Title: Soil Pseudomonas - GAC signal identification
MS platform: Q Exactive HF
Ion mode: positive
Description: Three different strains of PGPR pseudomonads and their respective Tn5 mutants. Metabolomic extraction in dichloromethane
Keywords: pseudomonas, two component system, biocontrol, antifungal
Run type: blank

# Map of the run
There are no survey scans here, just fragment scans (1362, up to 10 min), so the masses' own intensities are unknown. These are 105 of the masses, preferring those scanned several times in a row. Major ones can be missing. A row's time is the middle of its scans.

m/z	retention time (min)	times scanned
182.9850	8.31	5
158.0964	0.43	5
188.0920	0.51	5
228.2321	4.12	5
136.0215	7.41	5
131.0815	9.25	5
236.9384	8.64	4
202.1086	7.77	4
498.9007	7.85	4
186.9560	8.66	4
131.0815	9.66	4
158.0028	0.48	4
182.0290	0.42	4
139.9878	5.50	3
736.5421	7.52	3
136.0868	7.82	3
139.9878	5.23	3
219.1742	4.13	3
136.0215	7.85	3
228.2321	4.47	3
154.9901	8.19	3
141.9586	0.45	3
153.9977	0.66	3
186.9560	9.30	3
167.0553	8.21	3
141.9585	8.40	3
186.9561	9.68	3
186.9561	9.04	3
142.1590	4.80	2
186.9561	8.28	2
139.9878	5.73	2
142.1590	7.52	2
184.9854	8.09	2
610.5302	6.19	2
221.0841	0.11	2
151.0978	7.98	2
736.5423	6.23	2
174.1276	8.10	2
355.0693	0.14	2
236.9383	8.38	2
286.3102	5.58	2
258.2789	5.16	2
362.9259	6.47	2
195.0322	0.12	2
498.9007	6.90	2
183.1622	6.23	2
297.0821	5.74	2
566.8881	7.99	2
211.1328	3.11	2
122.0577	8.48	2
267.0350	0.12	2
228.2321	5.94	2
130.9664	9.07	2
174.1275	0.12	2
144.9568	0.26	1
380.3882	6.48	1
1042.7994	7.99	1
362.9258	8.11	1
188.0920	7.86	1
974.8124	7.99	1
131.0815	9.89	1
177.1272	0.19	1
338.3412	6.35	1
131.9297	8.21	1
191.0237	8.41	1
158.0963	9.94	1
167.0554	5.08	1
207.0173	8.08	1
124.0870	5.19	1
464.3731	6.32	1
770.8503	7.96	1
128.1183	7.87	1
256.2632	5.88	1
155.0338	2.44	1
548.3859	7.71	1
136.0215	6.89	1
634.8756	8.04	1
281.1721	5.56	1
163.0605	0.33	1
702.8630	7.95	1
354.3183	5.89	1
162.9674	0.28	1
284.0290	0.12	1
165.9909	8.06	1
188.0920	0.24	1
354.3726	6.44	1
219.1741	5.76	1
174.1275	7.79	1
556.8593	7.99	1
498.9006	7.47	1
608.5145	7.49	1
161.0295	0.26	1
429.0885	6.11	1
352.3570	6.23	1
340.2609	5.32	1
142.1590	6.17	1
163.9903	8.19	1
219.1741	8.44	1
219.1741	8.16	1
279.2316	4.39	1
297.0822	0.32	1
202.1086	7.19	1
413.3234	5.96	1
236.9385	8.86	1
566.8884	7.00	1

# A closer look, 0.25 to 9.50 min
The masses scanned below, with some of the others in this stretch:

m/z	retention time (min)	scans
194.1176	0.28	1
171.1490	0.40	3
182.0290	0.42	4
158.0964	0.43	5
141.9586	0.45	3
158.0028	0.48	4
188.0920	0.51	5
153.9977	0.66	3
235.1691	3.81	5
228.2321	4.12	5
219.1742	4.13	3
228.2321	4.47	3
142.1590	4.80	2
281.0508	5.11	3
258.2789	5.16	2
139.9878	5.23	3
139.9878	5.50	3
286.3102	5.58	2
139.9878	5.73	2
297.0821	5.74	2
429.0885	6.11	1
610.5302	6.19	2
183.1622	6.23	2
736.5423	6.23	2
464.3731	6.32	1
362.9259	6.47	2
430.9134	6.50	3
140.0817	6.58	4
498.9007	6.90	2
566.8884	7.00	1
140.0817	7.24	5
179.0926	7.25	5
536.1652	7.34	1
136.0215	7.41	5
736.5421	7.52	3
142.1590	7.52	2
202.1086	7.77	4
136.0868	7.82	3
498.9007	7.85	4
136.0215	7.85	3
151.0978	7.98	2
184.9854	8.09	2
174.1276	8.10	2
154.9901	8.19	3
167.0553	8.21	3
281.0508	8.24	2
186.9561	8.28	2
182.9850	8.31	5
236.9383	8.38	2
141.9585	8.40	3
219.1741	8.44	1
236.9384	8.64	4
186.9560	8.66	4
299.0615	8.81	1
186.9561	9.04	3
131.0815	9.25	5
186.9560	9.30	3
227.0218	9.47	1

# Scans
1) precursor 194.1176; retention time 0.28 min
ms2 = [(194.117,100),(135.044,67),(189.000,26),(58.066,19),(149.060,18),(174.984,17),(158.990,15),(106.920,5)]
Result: C11H16NO2+; most likely C11H15NO2 as [M+H]+. No structure assigned. Confidence 0.80.
Fragment ions:
- 58.066 C3H8N+
- 135.044 C8H7O2+ (C3H9N lost)
- 149.060 C9H9O2+ (C2H7N lost)
- 194.117 precursor

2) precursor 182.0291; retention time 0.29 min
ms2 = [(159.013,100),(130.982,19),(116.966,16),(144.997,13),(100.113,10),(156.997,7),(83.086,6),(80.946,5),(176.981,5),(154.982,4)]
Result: No formula scored well. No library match.

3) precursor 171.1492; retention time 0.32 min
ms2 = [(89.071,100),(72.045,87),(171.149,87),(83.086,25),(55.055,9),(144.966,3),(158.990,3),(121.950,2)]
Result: C9H19N2O+; most likely C9H18N2O as [M+H]+. No structure assigned. Confidence 0.90.
Fragment ions:
- 55.055 C4H7+
- 72.045 C3H6NO+ (C6H13N lost)
- 83.086 C6H11+ (C3H8N2O lost)
- 89.071 C3H9N2O+ (C6H10 lost)
- 171.149 precursor
Ranked candidates for C9H18N2O [M+H]+:
- 3-Cyclohexyl-1,1-dimethylurea, CN(C)C(=O)NC1CCCCC1: 0.28
- none of these: 0.72

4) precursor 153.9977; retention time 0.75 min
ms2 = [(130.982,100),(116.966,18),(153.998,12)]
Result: Likely inorganic or metal-containing ion. Confidence 0.80.

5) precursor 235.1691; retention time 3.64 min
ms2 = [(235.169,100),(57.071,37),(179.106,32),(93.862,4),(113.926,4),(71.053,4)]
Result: C15H23O2+; most likely C15H22O2 as [M+H]+. No structure assigned. Confidence 0.93.
Fragment ions:
- 57.071 C4H9+
- 179.106 C11H15O2+ (C4H8 lost)
- 235.169 precursor
Ranked candidates for C15H22O2 [M+H]+:
- 3,5-Ditert-butyl-4-hydroxybenzaldehyde, CC(C)(C)c1cc(C=O)cc(C(C)(C)C)c1O: 0.37
- 1-(3-tert-butyl-4-hydroxy-5-methylphenyl)butan-1-one, CCCC(=O)c1cc(C)c(O)c(C(C)(C)C)c1: 0.06
- 3,5-Di-tert-butylsalicylaldehyde, CC(C)(C)c1cc(C=O)c(O)c(C(C)(C)C)c1: 0.06
- none of these: 0.51

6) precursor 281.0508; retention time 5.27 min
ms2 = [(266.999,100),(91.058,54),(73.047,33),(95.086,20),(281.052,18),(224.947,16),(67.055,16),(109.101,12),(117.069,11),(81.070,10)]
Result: Likely siloxane background ion. Confidence 0.95.

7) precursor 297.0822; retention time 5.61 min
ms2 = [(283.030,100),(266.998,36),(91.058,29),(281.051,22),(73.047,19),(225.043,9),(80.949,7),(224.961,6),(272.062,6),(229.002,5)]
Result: Reads as iron adduct ion (FeC10H25O4S+). Confidence 0.68.

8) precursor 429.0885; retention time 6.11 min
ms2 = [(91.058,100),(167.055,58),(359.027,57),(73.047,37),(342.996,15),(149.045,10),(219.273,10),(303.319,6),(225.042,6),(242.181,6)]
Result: Likely siloxane background ion. Confidence 0.95.

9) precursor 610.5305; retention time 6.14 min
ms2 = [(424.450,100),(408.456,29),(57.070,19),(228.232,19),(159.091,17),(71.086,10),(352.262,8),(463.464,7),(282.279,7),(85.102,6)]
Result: Low-mass fragments fit 159.091 C10H11N2+, 85.102 C6H13+, 71.086 C5H11+. Possible markers: 159.091 (tryptophan immonium). Ranked ion formulas (unconfirmed): C39H68N3O2+ 0.36. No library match.

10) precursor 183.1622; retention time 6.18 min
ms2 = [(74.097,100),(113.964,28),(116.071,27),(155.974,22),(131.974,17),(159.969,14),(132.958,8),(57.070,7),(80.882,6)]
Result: Low-mass fragments fit 74.097 C4H12N+. No formula scored well. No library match.

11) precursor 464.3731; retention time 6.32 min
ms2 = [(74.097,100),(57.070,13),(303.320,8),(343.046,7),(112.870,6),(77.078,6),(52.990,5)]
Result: Tentative composition C28H50NO4+. Confidence 0.90.
Fragment ions:
- 57.070 C4H9+
- 74.097 C4H12N+

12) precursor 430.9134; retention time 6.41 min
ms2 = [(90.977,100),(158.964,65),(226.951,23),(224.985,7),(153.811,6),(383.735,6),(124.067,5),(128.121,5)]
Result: Likely salt cluster ion. Confidence 0.84.

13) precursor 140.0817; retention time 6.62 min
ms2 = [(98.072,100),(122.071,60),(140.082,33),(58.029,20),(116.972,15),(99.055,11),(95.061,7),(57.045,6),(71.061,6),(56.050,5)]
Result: C6H10N3O+; most likely C6H9N3O as [M+H]+. No structure assigned. Confidence 0.83.
Fragment ions:
- 56.050 C3H6N+ (C3H4N2O lost)
- 57.045 C2H5N2+ (C4H5NO lost)
- 58.029 C2H4NO+ (C4H6N2 lost)
- 71.061 C3H7N2+ (C3H3NO lost)
- 95.061 C5H7N2+ (CH3NO lost)
- 98.072 C4H8N3+ (C2H2O lost)
- 99.055 C4H7N2O+ (C2H3N lost)
- 122.071 C6H8N3+ (H2O lost)
- 140.082 precursor

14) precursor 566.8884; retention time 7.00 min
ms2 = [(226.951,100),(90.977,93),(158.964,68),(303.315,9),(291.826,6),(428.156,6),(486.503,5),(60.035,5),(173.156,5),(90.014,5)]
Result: Likely salt cluster ion. Confidence 0.80.

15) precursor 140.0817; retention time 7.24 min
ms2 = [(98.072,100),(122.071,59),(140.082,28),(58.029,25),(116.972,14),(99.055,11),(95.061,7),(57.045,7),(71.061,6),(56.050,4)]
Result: C6H10N3O+; most likely C6H9N3O as [M+H]+. No structure assigned. Confidence 0.83.
Fragment ions:
- 56.050 C3H6N+ (C3H4N2O lost)
- 57.045 C2H5N2+ (C4H5NO lost)
- 58.029 C2H4NO+ (C4H6N2 lost)
- 71.061 C3H7N2+ (C3H3NO lost)
- 95.061 C5H7N2+ (CH3NO lost)
- 98.072 C4H8N3+ (C2H2O lost)
- 99.055 C4H7N2O+ (C2H3N lost)
- 122.071 C6H8N3+ (H2O lost)
- 140.082 precursor

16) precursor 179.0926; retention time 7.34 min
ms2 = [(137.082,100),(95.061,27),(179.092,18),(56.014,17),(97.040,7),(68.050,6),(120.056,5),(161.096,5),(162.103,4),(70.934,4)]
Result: C8H11N4O+; most likely C8H10N4O as [M+H]+. No structure assigned. Confidence 0.89.
Fragment ions:
- 56.014 C2H2NO+
- 68.050 C4H6N+
- 95.061 C5H7N2+ (C3H4N2O lost)
- 97.040 C4H5N2O+ (C4H6N2 lost)
- 120.056 C6H6N3+ (C2H5NO lost)
- 137.082 C6H9N4+ (C2H2O lost)
- 179.092 precursor

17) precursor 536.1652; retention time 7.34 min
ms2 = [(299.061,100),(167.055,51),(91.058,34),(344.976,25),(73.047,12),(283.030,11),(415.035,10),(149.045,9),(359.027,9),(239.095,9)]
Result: Likely siloxane background ion. Confidence 0.95.

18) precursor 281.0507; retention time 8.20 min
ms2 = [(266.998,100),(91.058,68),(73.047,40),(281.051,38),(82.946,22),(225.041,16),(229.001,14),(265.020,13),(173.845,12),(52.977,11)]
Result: Likely siloxane background ion. Confidence 0.95.

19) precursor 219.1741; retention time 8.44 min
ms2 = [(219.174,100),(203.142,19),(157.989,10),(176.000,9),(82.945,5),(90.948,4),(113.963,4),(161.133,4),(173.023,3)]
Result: Tentative composition C15H23O+.

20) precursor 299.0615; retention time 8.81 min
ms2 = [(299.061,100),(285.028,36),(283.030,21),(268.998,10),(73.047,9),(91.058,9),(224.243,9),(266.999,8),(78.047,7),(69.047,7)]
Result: Likely metal adduct ion. Confidence 0.52.

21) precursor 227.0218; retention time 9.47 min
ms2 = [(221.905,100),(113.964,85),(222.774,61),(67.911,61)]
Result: Likely inorganic or metal-containing ion. Confidence 0.65.

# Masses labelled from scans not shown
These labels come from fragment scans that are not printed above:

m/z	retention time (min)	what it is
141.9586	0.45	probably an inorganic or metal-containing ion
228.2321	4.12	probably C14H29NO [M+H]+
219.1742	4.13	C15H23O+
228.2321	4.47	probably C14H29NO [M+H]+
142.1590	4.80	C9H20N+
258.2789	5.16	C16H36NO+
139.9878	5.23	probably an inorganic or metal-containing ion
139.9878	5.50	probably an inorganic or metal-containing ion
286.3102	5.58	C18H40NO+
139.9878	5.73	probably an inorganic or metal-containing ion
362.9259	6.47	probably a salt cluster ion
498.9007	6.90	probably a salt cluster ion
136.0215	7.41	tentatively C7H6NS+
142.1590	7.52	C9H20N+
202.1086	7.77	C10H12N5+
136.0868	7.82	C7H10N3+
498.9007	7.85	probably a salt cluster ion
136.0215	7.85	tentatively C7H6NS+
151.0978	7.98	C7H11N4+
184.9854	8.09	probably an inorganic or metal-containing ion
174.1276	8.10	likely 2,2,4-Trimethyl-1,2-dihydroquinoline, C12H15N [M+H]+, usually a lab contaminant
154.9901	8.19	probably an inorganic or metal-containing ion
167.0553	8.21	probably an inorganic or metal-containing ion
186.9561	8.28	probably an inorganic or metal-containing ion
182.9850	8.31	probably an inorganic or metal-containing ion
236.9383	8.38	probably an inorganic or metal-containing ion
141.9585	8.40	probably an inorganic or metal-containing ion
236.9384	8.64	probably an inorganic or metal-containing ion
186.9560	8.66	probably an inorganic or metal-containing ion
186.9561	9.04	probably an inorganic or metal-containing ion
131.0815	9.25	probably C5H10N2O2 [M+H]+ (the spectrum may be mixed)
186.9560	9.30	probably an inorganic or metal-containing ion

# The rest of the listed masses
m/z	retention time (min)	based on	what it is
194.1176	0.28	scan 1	probably C11H15NO2 [M+H]+
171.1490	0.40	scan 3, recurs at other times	probably C9H18N2O [M+H]+ (perhaps background, or a peak's tail)
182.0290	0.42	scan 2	unknown
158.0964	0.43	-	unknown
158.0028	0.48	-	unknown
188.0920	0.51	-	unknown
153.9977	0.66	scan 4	probably an inorganic or metal-containing ion
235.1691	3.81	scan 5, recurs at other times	probably C15H22O2 [M+H]+ (perhaps background, or a peak's tail)
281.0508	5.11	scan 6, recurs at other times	probably a siloxane background ion (perhaps background, or a peak's tail)
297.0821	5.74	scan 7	probably an iron adduct ion
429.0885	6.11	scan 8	probably a siloxane background ion
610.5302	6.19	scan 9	unknown
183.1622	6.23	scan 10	unknown
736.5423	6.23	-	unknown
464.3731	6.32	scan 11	tentatively C28H50NO4+
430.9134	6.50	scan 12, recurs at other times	probably a salt cluster ion (perhaps background, or a peak's tail)
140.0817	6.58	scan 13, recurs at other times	probably C6H9N3O [M+H]+ (perhaps background, or a peak's tail)
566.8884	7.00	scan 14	probably a salt cluster ion
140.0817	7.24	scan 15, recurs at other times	probably C6H9N3O [M+H]+ (perhaps background, or a peak's tail)
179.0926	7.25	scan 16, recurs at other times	probably C8H10N4O [M+H]+ (perhaps background, or a peak's tail)
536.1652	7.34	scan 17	probably a siloxane background ion
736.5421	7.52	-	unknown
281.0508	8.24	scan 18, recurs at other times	probably a siloxane background ion (perhaps background, or a peak's tail)
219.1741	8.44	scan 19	tentatively C15H23O+
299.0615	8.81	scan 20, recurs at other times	probably a metal adduct ion (perhaps background, or a peak's tail)
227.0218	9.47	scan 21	probably an inorganic or metal-containing ion